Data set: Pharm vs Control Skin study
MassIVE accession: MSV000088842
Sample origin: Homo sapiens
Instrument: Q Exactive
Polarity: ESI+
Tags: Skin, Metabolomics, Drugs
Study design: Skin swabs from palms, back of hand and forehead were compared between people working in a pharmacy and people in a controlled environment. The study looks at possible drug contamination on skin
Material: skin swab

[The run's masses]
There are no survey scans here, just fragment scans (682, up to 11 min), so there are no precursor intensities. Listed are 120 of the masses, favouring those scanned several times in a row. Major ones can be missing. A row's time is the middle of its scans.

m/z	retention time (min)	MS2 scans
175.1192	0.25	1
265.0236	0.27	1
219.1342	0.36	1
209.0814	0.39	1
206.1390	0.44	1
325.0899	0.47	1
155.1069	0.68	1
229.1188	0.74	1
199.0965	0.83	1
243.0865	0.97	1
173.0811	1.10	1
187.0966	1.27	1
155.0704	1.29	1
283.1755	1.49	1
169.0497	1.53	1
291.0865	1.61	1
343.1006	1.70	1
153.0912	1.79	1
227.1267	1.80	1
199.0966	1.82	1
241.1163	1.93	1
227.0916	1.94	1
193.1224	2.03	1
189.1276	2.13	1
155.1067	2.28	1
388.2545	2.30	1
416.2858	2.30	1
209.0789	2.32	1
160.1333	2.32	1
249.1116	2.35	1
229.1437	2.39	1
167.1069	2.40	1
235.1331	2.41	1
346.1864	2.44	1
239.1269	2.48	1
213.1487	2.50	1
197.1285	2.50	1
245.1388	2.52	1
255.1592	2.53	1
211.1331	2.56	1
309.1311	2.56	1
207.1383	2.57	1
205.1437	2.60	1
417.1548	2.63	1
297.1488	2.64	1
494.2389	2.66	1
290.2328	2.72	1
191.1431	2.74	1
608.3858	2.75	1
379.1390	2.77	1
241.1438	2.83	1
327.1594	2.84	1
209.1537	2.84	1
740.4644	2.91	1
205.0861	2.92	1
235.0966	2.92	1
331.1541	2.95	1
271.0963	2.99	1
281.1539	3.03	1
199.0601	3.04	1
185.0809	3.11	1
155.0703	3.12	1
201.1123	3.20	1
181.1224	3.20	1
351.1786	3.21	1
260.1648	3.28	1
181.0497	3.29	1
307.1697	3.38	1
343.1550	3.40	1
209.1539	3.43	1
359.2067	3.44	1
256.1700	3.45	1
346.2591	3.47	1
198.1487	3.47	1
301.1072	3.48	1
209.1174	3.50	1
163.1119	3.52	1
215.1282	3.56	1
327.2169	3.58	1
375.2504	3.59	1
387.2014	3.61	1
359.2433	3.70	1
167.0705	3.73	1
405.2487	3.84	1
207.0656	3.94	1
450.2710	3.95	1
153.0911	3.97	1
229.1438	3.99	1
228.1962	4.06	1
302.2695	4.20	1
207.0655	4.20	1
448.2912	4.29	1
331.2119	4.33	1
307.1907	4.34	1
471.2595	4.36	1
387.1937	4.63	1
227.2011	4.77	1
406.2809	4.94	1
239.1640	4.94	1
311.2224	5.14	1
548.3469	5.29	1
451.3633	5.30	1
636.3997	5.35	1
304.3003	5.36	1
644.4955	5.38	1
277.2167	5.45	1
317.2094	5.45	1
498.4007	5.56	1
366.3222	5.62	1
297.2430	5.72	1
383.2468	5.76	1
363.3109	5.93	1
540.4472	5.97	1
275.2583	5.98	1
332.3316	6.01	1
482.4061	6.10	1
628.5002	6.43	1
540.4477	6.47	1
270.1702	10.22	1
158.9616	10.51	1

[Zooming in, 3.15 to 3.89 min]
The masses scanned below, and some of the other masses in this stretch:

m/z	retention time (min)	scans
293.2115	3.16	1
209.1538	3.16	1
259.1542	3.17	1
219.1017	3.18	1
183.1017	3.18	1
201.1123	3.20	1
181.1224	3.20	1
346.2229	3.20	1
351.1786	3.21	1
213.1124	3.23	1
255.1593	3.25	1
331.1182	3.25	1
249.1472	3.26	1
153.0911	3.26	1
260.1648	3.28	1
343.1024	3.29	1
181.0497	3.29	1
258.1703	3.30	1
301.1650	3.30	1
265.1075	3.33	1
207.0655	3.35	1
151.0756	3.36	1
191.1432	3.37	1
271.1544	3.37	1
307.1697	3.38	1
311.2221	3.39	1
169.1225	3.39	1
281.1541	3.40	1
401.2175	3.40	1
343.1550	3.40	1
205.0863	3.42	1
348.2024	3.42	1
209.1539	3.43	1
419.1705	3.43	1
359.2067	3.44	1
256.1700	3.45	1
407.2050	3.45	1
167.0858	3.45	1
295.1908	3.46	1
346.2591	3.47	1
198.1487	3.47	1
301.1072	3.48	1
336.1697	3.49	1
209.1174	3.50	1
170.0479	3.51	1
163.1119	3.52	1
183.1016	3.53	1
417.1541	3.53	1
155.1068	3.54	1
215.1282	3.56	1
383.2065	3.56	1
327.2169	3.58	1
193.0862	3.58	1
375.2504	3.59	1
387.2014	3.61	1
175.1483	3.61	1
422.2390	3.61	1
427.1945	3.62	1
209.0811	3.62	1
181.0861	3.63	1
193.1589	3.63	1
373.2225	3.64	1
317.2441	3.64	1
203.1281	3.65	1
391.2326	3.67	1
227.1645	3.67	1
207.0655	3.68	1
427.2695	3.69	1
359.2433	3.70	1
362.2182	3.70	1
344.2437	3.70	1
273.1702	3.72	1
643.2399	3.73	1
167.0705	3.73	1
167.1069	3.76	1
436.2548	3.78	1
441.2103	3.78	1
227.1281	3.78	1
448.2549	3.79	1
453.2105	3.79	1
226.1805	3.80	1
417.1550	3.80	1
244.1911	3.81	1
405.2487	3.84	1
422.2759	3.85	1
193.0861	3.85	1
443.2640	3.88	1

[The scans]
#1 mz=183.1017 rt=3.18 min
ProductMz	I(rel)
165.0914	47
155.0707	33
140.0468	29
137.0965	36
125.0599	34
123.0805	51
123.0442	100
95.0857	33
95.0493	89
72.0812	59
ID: The ion is C10H15O3+.
Annotated peaks: 95.0493: C6H7O+ (C4H8O2 lost) | 95.0857: C7H11+ (C3H4O3 lost) | 123.0442: C7H7O2+ (C3H8O lost) | 123.0805: C8H11O+ (C2H4O2 lost) | 125.0599: C7H9O2+ (C3H6O lost) | 137.0965: C9H13O+ (CH2O2 lost) | 140.0468: C7H8O3+• | 155.0707: C8H11O3+ (C2H4 lost) | 165.0914: C10H13O2+ (H2O lost)

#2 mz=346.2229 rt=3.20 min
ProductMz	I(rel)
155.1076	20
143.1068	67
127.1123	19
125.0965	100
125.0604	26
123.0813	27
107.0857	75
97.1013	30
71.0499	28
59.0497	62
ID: Likely formula C17H28O6 ([M+NH4]+, ion C17H32NO6+).
Annotated peaks: 59.0497: C3H7O+ | 71.0499: C4H7O+ | 97.1013: C7H13+ | 107.0857: C8H11+ | 123.0813: C8H11O+ | 125.0604: C7H9O2+ | 125.0965: C8H13O+ | 127.1123: C8H15O+ | 143.1068: C8H15O2+ | 155.1076: C9H15O2+

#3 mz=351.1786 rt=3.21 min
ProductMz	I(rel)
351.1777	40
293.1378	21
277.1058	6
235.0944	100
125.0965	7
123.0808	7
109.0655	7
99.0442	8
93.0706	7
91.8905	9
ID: Appears at about the same time as scan 2, and the two masses fit one molecule, C17H28O6, as [M+NH4]+ there and [M+Na]+ here. The ion is then C17H28NaO6+.
Annotated peaks: 93.0706: C7H9+ | 99.0442: C5H7O2+ | 109.0655: C7H9O+ | 123.0808: C8H11O+ | 125.0965: C8H13O+ | 235.0944: C11H16NaO4+ | 277.1058: C13H18NaO5+ (C4H10O lost) | 351.1777: C17H28NaO6+ (precursor)

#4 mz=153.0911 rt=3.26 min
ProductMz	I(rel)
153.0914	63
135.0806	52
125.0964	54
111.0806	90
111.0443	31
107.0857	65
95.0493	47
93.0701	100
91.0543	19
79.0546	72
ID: The ion is C9H13O2+.
Annotated peaks: 79.0546: C6H7+ (C3H6O2 lost) | 91.0543: C7H7+ (C2H6O2 lost) | 93.0701: C7H9+ (C2H4O2 lost) | 95.0493: C6H7O+ (C3H6O lost) | 107.0857: C8H11+ (CH2O2 lost) | 111.0443: C6H7O2+ (C3H6 lost) | 111.0806: C7H11O+ (C2H2O lost) | 125.0964: C8H13O+ (CO lost) | 135.0806: C9H11O+ (H2O lost) | 153.0914: C9H13O2+ (precursor)

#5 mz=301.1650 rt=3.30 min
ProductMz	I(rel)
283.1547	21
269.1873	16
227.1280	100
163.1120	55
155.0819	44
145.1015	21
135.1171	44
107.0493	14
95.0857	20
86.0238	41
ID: Likely formula C15H24O6 ([M+H]+, ion C15H25O6+).
Annotated peaks: 95.0857: C7H11+ | 107.0493: C7H7O+ | 135.1171: C10H15+ | 145.1015: C11H13+ | 163.1120: C11H15O+ | 227.1280: C12H19O4+ (C3H6O2 lost) | 283.1547: C15H23O5+ (H2O lost)

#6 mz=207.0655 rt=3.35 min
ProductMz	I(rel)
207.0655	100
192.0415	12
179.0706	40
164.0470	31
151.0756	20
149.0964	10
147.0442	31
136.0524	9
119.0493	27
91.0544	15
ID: The ion is C11H11O4+.
Annotated peaks: 91.0544: C7H7+ | 119.0493: C8H7O+ (C3H4O3 lost) | 136.0524: C8H8O2+• | 147.0442: C9H7O2+ (C2H4O2 lost) | 151.0756: C9H11O2+ (C2O2 lost) | 164.0470: C9H8O3+• | 179.0706: C10H11O3+ (CO lost) | 192.0415: C10H8O4+• | 207.0655: C11H11O4+ (precursor)

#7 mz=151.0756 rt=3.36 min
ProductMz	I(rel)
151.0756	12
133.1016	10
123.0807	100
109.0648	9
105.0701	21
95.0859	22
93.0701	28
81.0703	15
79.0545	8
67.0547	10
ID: The ion is C9H11O2+.
Annotated peaks: 67.0547: C5H7+ (C4H4O2 lost) | 79.0545: C6H7+ (C3H4O2 lost) | 81.0703: C6H9+ (C3H2O2 lost) | 93.0701: C7H9+ (C2H2O2 lost) | 95.0859: C7H11+ (C2O2 lost) | 105.0701: C8H9+ (CH2O2 lost) | 109.0648: C7H9O+ (C2H2O lost) | 123.0807: C8H11O+ (CO lost) | 151.0756: C9H11O2+ (precursor)

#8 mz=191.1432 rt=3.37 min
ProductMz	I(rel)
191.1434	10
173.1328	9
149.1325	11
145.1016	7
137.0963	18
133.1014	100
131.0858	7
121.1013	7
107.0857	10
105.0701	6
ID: The ion is C13H19O+.
Annotated peaks: 105.0701: C8H9+ (C5H10O lost) | 107.0857: C8H11+ (C5H8O lost) | 121.1013: C9H13+ (C4H6O lost) | 131.0858: C10H11+ (C3H8O lost) | 133.1014: C10H13+ (C3H6O lost) | 137.0963: C9H13O+ (C4H6 lost) | 145.1016: C11H13+ (C2H6O lost) | 149.1325: C11H17+ (C2H2O lost) | 173.1328: C13H17+ (H2O lost) | 191.1434: C13H19O+ (precursor)

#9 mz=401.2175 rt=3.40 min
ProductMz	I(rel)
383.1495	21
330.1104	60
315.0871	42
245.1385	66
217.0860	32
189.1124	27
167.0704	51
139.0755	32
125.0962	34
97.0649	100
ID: Ion formula probably C20H33O8+. This spectrum alone may not be enough to confirm it.
Annotated peaks: 97.0649: C6H9O+ | 125.0962: C8H13O+ | 139.0755: C8H11O2+ | 167.0704: C9H11O3+ | 189.1124: C9H17O4+ | 217.0860: C13H13O3+ | 245.1385: C12H21O5+

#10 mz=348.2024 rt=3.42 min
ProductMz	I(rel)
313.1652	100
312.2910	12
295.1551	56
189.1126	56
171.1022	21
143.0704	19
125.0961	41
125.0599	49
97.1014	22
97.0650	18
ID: Ion formula probably C16H30NO7+.
Annotated peaks: 97.0650: C6H9O+ | 97.1014: C7H13+ | 125.0599: C7H9O2+ | 125.0961: C8H13O+ | 143.0704: C7H11O3+ | 171.1022: C9H15O3+ | 189.1126: C9H17O4+ | 295.1551: C16H23O5+ (2 H2O + NH3 lost) | 313.1652: C16H25O6+ (H2O + NH3 lost)

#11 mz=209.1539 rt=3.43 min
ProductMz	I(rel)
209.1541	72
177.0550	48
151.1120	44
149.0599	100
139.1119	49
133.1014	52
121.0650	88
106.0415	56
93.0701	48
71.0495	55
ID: Likely formula C13H20O2 ([M+H]+, ion C13H21O2+).
Annotated peaks: 71.0495: C4H7O+ | 93.0701: C7H9+ | 106.0415: C7H6O+• | 121.0650: C8H9O+ (C5H12O lost) | 133.1014: C10H13+ (C3H8O2 lost) | 139.1119: C9H15O+ (C4H6O lost) | 151.1120: C10H15O+ (C3H6O lost) | 209.1541: C13H21O2+ (precursor)

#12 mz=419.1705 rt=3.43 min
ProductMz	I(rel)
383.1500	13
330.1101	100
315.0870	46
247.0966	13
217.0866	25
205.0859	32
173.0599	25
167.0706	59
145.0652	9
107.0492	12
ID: Tentatively syringaresinol, COc1cc(C2OCC3C(c4cc(OC)c(O)c(OC)c4)OCC23)cc(OC)c1O (C22H26O8, [M+H]+).
Ranked candidates for C22H26O8 [M+H]+: 0.56 syringaresinol, COc1cc(C2OCC3C(c4cc(OC)c(O)c(OC)c4)OCC23)cc(OC)c1O | 0.44 none of these
Annotated peaks: 107.0492: C7H7O+ | 145.0652: C10H9O+ | 167.0706: C9H11O3+ | 173.0599: C11H9O2+ | 205.0859: C12H13O3+ | 217.0866: C13H13O3+ | 247.0966: C14H15O4+ | 315.0870: C17H15O6+ | 330.1101: C18H18O6+• | 383.1500: C22H23O6+ (2 H2O lost)

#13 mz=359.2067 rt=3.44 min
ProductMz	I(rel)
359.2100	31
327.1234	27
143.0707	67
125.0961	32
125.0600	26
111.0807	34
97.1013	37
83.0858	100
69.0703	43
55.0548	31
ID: Likely formula C18H30O7 ([M+H]+, ion C18H31O7+).
Ranked candidates for C18H30O7 [M+H]+: 0.13 9-[(8-carboxyoctanoyl)oxy]-9-oxononanoic acid, O=C(O)CCCCCCCC(=O)OC(=O)CCCCCCCC(=O)O | 0.87 none of these
Annotated peaks: 55.0548: C4H7+ | 69.0703: C5H9+ | 83.0858: C6H11+ | 97.1013: C7H13+ | 111.0807: C7H11O+ | 125.0600: C7H9O2+ | 125.0961: C8H13O+ | 143.0707: C7H11O3+ | 359.2100: C18H31O7+ (precursor)

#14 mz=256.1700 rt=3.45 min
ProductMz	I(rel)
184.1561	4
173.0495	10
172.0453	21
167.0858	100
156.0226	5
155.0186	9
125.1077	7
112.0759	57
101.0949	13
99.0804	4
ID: The ion is C17H22NO+. Class: Benzene and substituted derivatives. This scan alone may not settle the call.
Annotated peaks: 112.0759: C6H10NO+ | 167.0858: C13H11+ (C4H11NO lost)

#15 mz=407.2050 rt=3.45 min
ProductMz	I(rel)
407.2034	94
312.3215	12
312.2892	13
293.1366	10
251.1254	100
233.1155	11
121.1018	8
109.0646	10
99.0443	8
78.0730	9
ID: Ion formula probably C20H32NaO7+. This scan alone may not settle the call.
Annotated peaks: 99.0443: C5H7O2+ | 109.0646: C7H9O+ | 121.1018: C9H13+ | 233.1155: C12H18NaO3+ | 251.1254: C12H20NaO4+ | 293.1366: C14H22NaO5+ | 407.2034: C20H32NaO7+ (precursor)

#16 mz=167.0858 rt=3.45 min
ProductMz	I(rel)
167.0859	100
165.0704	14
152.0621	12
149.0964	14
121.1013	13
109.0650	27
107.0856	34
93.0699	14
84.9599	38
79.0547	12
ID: Ion formula probably C13H11+.

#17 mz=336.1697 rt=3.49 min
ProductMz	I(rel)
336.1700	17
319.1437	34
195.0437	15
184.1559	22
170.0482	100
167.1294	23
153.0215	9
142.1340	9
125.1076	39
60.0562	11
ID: Precursor loses NH3 to 319.1437. Low-mass fragments fit 167.1294 C8H15N4+, 142.1340 C7H16N3+, 125.1076 C7H13N2+.

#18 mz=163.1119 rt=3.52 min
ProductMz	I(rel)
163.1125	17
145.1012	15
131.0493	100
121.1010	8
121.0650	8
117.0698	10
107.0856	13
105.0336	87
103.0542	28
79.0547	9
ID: The ion is C11H15O+.
Ranked candidates for C11H16O2 [M+H-H2O]+: 0.04 Dihydroactinidiolide, CC1(C)CCCC2(C)OC(=O)C=C12 | 0.04 3-hydroxy-3,7-dimethyl-2,3a,4,7a-tetrahydro-1H-inden-5-one, CC1=CC(=O)CC2C1CCC2(C)O | 0.03 CCC(O)C=CC=CC=CC(C)=O (in silico) | 0.89 none of these
Annotated peaks: 79.0547: C6H7+ (C5H8O lost) | 103.0542: C8H7+ (C3H8O lost) | 105.0336: C7H5O+ (C4H10 lost) | 107.0856: C8H11+ (C3H4O lost) | 117.0698: C9H9+ (C2H6O lost) | 121.0650: C8H9O+ (C3H6 lost) | 121.1010: C9H13+ (C2H2O lost) | 145.1012: C11H13+ (H2O lost) | 163.1125: C11H15O+ (precursor)

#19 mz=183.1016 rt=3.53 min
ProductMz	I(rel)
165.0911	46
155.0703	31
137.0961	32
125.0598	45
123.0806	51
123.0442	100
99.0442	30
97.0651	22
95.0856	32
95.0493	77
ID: The ion is C10H15O3+.
Annotated peaks: 95.0493: C6H7O+ (C4H8O2 lost) | 95.0856: C7H11+ (C3H4O3 lost) | 97.0651: C6H9O+ (C4H6O2 lost) | 99.0442: C5H7O2+ (C5H8O lost) | 123.0442: C7H7O2+ (C3H8O lost) | 123.0806: C8H11O+ (C2H4O2 lost) | 125.0598: C7H9O2+ (C3H6O lost) | 137.0961: C9H13O+ (CH2O2 lost) | 155.0703: C8H11O3+ (C2H4 lost) | 165.0911: C10H13O2+ (H2O lost)

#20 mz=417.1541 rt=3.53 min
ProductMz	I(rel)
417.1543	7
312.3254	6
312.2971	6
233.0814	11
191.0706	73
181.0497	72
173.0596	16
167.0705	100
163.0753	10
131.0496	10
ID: The ion is C22H25O8+. Class: Furanoid lignans.
Annotated peaks: 131.0496: C9H7O+ | 163.0753: C10H11O2+ | 167.0705: C9H11O3+ | 173.0596: C11H9O2+ | 181.0497: C9H9O4+ | 191.0706: C11H11O3+ | 233.0814: C13H13O4+ | 417.1543: C22H25O8+ (precursor)

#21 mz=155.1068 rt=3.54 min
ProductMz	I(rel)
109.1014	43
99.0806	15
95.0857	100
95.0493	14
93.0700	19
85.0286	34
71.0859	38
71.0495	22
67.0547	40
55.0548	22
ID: The ion is C9H15O2+.
Annotated peaks: 55.0548: C4H7+ | 67.0547: C5H7+ (C4H8O2 lost) | 71.0495: C4H7O+ (C5H8O lost) | 71.0859: C5H11+ (C4H4O2 lost) | 85.0286: C4H5O2+ (C5H10 lost) | 93.0700: C7H9+ (C2H6O2 lost) | 95.0493: C6H7O+ (C3H8O lost) | 95.0857: C7H11+ (C2H4O2 lost) | 99.0806: C6H11O+ (C3H4O lost) | 109.1014: C8H13+ (CH2O2 lost)

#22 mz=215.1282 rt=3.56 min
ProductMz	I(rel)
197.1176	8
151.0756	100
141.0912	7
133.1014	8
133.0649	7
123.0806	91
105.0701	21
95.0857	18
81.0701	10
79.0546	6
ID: The ion is C11H19O4+.
Annotated peaks: 79.0546: C6H7+ | 81.0701: C6H9+ | 95.0857: C7H11+ | 105.0701: C8H9+ | 123.0806: C8H11O+ (C3H8O3 lost) | 133.0649: C9H9O+ | 133.1014: C10H13+ | 141.0912: C8H13O2+ (C3H6O2 lost) | 151.0756: C9H11O2+ | 197.1176: C11H17O3+ (H2O lost)

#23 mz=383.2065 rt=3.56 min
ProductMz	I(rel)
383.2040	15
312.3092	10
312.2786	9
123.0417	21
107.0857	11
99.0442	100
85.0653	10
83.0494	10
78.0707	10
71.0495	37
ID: Tentative formulas, best first: C20H31O7+, score 0.54. Top candidate: [M+H]+ of C20H30O7. If C20H31O7+: fragments: 107.0857 C8H11+, 99.0442 C5H7O2+, 85.0653 C5H9O+, 83.0494 C5H7O+, 71.0495 C4H7O+.

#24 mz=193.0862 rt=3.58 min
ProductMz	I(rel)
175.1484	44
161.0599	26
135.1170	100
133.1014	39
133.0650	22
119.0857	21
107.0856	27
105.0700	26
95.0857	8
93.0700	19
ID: The ion is C11H13O3+.
Annotated peaks: 93.0700: C7H9+ | 95.0857: C7H11+ (C4H2O3 lost) | 105.0700: C8H9+ (C3H4O3 lost) | 107.0856: C8H11+ (C3H2O3 lost) | 119.0857: C9H11+ (C2H2O3 lost) | 133.0650: C9H9O+ (C2H4O2 lost) | 161.0599: C10H9O2+ (CH4O lost)

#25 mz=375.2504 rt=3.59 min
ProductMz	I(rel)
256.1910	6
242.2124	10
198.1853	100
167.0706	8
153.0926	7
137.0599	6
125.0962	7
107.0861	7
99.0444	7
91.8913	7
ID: Low-mass fragments fit 167.0706 C9H11O3+, 137.0599 C8H9O2+, 125.0962 C8H13O+, 107.0861 C8H11+, 99.0444 C5H7O2+. Tentative formulas, best first: C18H35N2O6+, score 0.12.

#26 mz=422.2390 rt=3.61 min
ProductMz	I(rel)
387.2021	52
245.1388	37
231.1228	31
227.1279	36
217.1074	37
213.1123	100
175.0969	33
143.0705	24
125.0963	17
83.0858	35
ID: Ion formula probably C19H36NO9+.
Annotated peaks: 83.0858: C6H11+ | 125.0963: C8H13O+ | 143.0705: C7H11O3+ | 175.0969: C8H15O4+ | 213.1123: C11H17O4+ | 217.1074: C10H17O5+ | 227.1279: C12H19O4+ | 231.1228: C11H19O5+ | 245.1388: C12H21O5+ | 387.2021: C19H31O8+ (H2O + NH3 lost)

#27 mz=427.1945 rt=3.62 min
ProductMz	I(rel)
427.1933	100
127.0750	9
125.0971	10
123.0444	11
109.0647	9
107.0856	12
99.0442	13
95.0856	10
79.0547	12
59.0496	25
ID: Ion formula probably C19H32NaO9+.
Annotated peaks: 59.0496: C3H7O+ | 79.0547: C6H7+ | 95.0856: C7H11+ | 99.0442: C5H7O2+ | 107.0856: C8H11+ | 109.0647: C7H9O+ | 123.0444: C7H7O2+ | 125.0971: C8H13O+ | 127.0750: C7H11O2+ | 427.1933: C19H32NaO9+ (precursor)

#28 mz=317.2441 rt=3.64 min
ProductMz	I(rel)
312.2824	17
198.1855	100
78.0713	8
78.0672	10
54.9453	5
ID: Tentative formulas, best first: C16H33N2O4+, score 0.09.

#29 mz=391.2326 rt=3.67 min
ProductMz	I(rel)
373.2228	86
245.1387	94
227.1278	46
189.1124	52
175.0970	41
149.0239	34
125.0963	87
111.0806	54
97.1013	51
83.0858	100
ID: Ion formula probably C19H35O8+.
Annotated peaks: 83.0858: C6H11+ | 97.1013: C7H13+ | 111.0806: C7H11O+ | 125.0963: C8H13O+ | 149.0239: C8H5O3+ | 175.0970: C8H15O4+ | 189.1124: C9H17O4+ | 227.1278: C12H19O4+ | 245.1387: C12H21O5+ | 373.2228: C19H33O7+ (H2O lost)

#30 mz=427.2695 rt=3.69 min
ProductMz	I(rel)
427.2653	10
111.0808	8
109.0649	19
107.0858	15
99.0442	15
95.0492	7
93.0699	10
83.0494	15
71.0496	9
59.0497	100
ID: Tentative formulas, best first: C23H39O7+, score 0.86. If C23H39O7+: peaks explained: 111.0808 C7H11O+, 109.0649 C7H9O+, 107.0858 C8H11+, 99.0442 C5H7O2+, 95.0492 C6H7O+, 93.0699 C7H9+, 83.0494 C5H7O+, 71.0496 C4H7O+, 59.0497 C3H7O+.

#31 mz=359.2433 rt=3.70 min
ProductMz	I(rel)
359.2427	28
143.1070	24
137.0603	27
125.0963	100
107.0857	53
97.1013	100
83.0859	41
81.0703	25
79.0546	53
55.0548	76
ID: Ion formula probably C19H35O6+. Another ion of the same compound would help confirm this.
Annotated peaks: 55.0548: C4H7+ | 79.0546: C6H7+ | 81.0703: C6H9+ | 83.0859: C6H11+ | 97.1013: C7H13+ | 107.0857: C8H11+ | 125.0963: C8H13O+ | 137.0603: C8H9O2+ | 143.1070: C8H15O2+ | 359.2427: C19H35O6+ (precursor)

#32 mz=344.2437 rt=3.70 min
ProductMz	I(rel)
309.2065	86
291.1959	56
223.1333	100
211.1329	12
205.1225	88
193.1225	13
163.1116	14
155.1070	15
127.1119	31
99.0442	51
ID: Likely formula C18H30O5 ([M+NH4]+, ion C18H34NO5+).
Annotated peaks: 99.0442: C5H7O2+ | 127.1119: C8H15O+ | 155.1070: C9H15O2+ | 163.1116: C11H15O+ | 211.1329: C12H19O3+ | 291.1959: C18H27O3+ (2 H2O + NH3 lost) | 309.2065: C18H29O4+ (H2O + NH3 lost)

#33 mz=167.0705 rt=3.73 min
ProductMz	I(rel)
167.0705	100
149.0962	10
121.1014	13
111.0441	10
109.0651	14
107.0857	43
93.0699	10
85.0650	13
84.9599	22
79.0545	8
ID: Likely formula C9H10O3 ([M+H]+, ion C9H11O3+).
Annotated peaks: 79.0545: C6H7+ (C3H4O3 lost) | 85.0650: C5H9O+ (C4H2O2 lost) | 93.0699: C7H9+ (C2H2O3 lost) | 109.0651: C7H9O+ (C2H2O2 lost) | 111.0441: C6H7O2+ (C3H4O lost) | 167.0705: C9H11O3+ (precursor)

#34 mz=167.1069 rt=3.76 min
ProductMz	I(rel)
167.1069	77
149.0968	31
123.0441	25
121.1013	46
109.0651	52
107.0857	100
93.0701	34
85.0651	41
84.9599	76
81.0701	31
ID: The ion is C10H15O2+.
Annotated peaks: 81.0701: C6H9+ (C4H6O2 lost) | 85.0651: C5H9O+ (C5H6O lost) | 93.0701: C7H9+ (C3H6O2 lost) | 107.0857: C8H11+ (C2H4O2 lost) | 109.0651: C7H9O+ (C3H6O lost) | 121.1013: C9H13+ (CH2O2 lost) | 123.0441: C7H7O2+ (C3H8 lost) | 149.0968: C10H13O+ (H2O lost) | 167.1069: C10H15O2+ (precursor)

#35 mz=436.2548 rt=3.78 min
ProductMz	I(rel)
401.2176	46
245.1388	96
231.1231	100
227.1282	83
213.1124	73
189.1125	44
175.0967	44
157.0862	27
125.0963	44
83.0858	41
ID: Ion formula probably C20H38NO9+.
Annotated peaks: 83.0858: C6H11+ | 125.0963: C8H13O+ | 157.0862: C8H13O3+ | 175.0967: C8H15O4+ | 189.1125: C9H17O4+ | 213.1124: C11H17O4+ | 227.1282: C12H19O4+ | 231.1231: C11H19O5+ | 245.1388: C12H21O5+ | 401.2176: C20H33O8+ (H2O + NH3 lost)

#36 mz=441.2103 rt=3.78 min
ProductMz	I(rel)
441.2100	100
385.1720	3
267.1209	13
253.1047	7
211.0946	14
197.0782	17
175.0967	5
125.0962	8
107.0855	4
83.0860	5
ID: Ion formula probably C20H34NaO9+.
Annotated peaks: 83.0860: C6H11+ | 107.0855: C8H11+ | 125.0962: C8H13O+ | 175.0967: C8H15O4+ | 197.0782: C8H14NaO4+ | 211.0946: C9H16NaO4+ | 253.1047: C11H18NaO5+ | 267.1209: C12H20NaO5+ | 441.2100: C20H34NaO9+ (precursor)

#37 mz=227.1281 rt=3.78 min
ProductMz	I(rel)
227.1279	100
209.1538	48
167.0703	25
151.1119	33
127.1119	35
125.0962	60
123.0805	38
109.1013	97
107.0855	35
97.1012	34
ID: The ion is C12H19O4+. May be an in-source fragment.
Annotated peaks: 97.1012: C7H13+ | 107.0855: C8H11+ | 109.1013: C8H13+ | 123.0805: C8H11O+ | 125.0962: C8H13O+ | 127.1119: C8H15O+ | 151.1119: C10H15O+ (C2H4O3 lost) | 167.0703: C9H11O3+ (C3H8O lost) | 227.1279: C12H19O4+ (precursor)

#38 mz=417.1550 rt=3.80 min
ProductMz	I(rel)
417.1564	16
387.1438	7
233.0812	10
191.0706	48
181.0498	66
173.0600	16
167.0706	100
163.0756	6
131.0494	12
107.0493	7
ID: The ion is C22H25O8+. Class: Furanoid lignans.
Annotated peaks: 107.0493: C7H7O+ | 131.0494: C9H7O+ | 163.0756: C10H11O2+ | 167.0706: C9H11O3+ | 173.0600: C11H9O2+ | 181.0498: C9H9O4+ | 191.0706: C11H11O3+ | 233.0812: C13H13O4+ | 387.1438: C21H23O7+ (CH2O lost) | 417.1564: C22H25O8+ (precursor)

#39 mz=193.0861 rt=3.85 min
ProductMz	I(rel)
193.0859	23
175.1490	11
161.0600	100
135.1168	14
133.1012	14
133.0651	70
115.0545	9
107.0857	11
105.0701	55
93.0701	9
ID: The ion is C11H13O3+.
Annotated peaks: 93.0701: C7H9+ | 105.0701: C8H9+ (C3H4O3 lost) | 107.0857: C8H11+ (C3H2O3 lost) | 115.0545: C9H7+ (C2H6O3 lost) | 133.0651: C9H9O+ (C2H4O2 lost) | 161.0600: C10H9O2+ (CH4O lost) | 193.0859: C11H13O3+ (precursor)

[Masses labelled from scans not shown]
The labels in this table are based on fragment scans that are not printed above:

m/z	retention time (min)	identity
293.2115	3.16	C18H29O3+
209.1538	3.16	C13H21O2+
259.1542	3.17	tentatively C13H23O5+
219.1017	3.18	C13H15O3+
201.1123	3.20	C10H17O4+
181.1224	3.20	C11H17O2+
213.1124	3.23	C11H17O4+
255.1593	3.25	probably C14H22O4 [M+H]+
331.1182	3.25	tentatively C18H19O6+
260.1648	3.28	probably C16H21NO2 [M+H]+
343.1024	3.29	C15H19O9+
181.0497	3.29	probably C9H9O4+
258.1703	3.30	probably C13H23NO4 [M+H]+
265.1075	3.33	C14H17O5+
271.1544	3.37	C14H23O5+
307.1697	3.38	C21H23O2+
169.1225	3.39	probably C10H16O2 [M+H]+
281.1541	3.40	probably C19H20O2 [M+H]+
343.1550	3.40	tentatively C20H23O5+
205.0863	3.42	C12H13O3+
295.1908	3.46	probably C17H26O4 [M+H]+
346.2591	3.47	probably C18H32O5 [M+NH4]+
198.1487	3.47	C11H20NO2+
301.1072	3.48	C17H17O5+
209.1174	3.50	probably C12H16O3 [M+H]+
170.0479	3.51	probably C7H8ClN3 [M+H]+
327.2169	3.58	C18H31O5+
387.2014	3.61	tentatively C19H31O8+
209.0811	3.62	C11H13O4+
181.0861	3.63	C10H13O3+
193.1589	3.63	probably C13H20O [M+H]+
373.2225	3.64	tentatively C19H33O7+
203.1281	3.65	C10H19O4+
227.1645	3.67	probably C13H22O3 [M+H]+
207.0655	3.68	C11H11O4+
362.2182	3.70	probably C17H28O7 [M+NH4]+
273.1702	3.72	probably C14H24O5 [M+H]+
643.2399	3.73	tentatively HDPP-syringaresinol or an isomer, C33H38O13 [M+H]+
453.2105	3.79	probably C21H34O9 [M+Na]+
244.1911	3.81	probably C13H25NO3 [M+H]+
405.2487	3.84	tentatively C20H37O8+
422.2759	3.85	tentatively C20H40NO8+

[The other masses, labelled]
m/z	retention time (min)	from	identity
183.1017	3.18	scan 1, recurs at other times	C10H15O3+ (perhaps background, or a peak's tail)
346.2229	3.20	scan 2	probably C17H28O6 [M+NH4]+
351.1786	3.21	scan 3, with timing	probably [M+Na]+ of the molecule that gives 346.2229 (C17H28O6)
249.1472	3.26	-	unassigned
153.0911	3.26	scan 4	C9H13O2+
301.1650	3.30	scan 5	probably C15H24O6 [M+H]+
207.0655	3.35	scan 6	C11H11O4+
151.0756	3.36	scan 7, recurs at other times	C9H11O2+ (perhaps background, or a peak's tail)
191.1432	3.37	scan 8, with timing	probably [M+H-H2O]+ of the molecule that gives 209.1539 (C13H20O2)
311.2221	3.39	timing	probably [M+H-H2O]+ of the molecule that gives 346.2591 (C18H32O5)
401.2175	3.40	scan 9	tentatively C20H33O8+
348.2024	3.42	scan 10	tentatively C16H30NO7+
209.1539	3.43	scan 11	probably C13H20O2 [M+H]+
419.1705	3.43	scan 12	tentatively syringaresinol, C22H26O8 [M+H]+
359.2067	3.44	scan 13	probably C18H30O7 [M+H]+
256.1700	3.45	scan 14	probably C17H22NO+
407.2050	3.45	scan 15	tentatively C20H32NaO7+
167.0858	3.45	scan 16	tentatively C13H11+
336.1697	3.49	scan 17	unassigned
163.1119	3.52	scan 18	C11H15O+
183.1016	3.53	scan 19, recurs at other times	C10H15O3+ (perhaps background, or a peak's tail)
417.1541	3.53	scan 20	C22H25O8+
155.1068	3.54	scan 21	C9H15O2+
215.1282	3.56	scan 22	C11H19O4+
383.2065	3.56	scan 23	unassigned
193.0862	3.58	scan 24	C11H13O3+
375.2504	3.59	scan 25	unassigned
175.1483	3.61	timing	probably [M+H-H2O]+ of the molecule that gives 193.1589 (C13H20O)
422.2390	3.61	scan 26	tentatively C19H36NO9+
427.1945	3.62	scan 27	tentatively C19H32NaO9+
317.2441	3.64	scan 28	unassigned
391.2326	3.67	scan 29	tentatively C19H35O8+
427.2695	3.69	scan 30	unassigned
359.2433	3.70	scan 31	tentatively C19H35O6+
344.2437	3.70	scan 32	probably C18H30O5 [M+NH4]+
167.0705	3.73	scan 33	probably C9H10O3 [M+H]+
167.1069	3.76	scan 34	C10H15O2+
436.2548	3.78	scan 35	tentatively C20H38NO9+
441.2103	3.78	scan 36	tentatively C20H34NaO9+
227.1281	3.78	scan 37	C12H19O4+
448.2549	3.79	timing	probably [M+NH4]+ of the molecule that gives 453.2105 (C21H34O9)
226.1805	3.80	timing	probably [M+H-H2O]+ of the molecule that gives 244.1911 (C13H25NO3)
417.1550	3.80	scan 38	C22H25O8+
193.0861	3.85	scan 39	C11H13O3+
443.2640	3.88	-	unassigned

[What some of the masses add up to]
- At 3.20 min, 2 masses probably come from one molecule, C17H28O6: 346.2229 [M+NH4]+ and 351.1786 [M+Na]+.
- At 3.43 min, 2 masses probably come from one molecule, C13H20O2: 209.1539 [M+H]+ and 191.1432 [M+H-H2O]+.
- At 3.47 min, 2 masses probably come from one molecule, C18H32O5: 346.2591 [M+NH4]+ and 311.2221 [M+H-H2O]+.
- At 3.63 min, 2 masses probably come from one molecule, C13H20O: 193.1589 [M+H]+ and 175.1483 [M+H-H2O]+.
- At 3.79 min, 2 masses probably come from one molecule, C21H34O9: 453.2105 [M+Na]+ and 448.2549 [M+NH4]+.
- At 3.81 min, 2 masses probably come from one molecule, C13H25NO3: 244.1911 [M+H]+ and 226.1805 [M+H-H2O]+.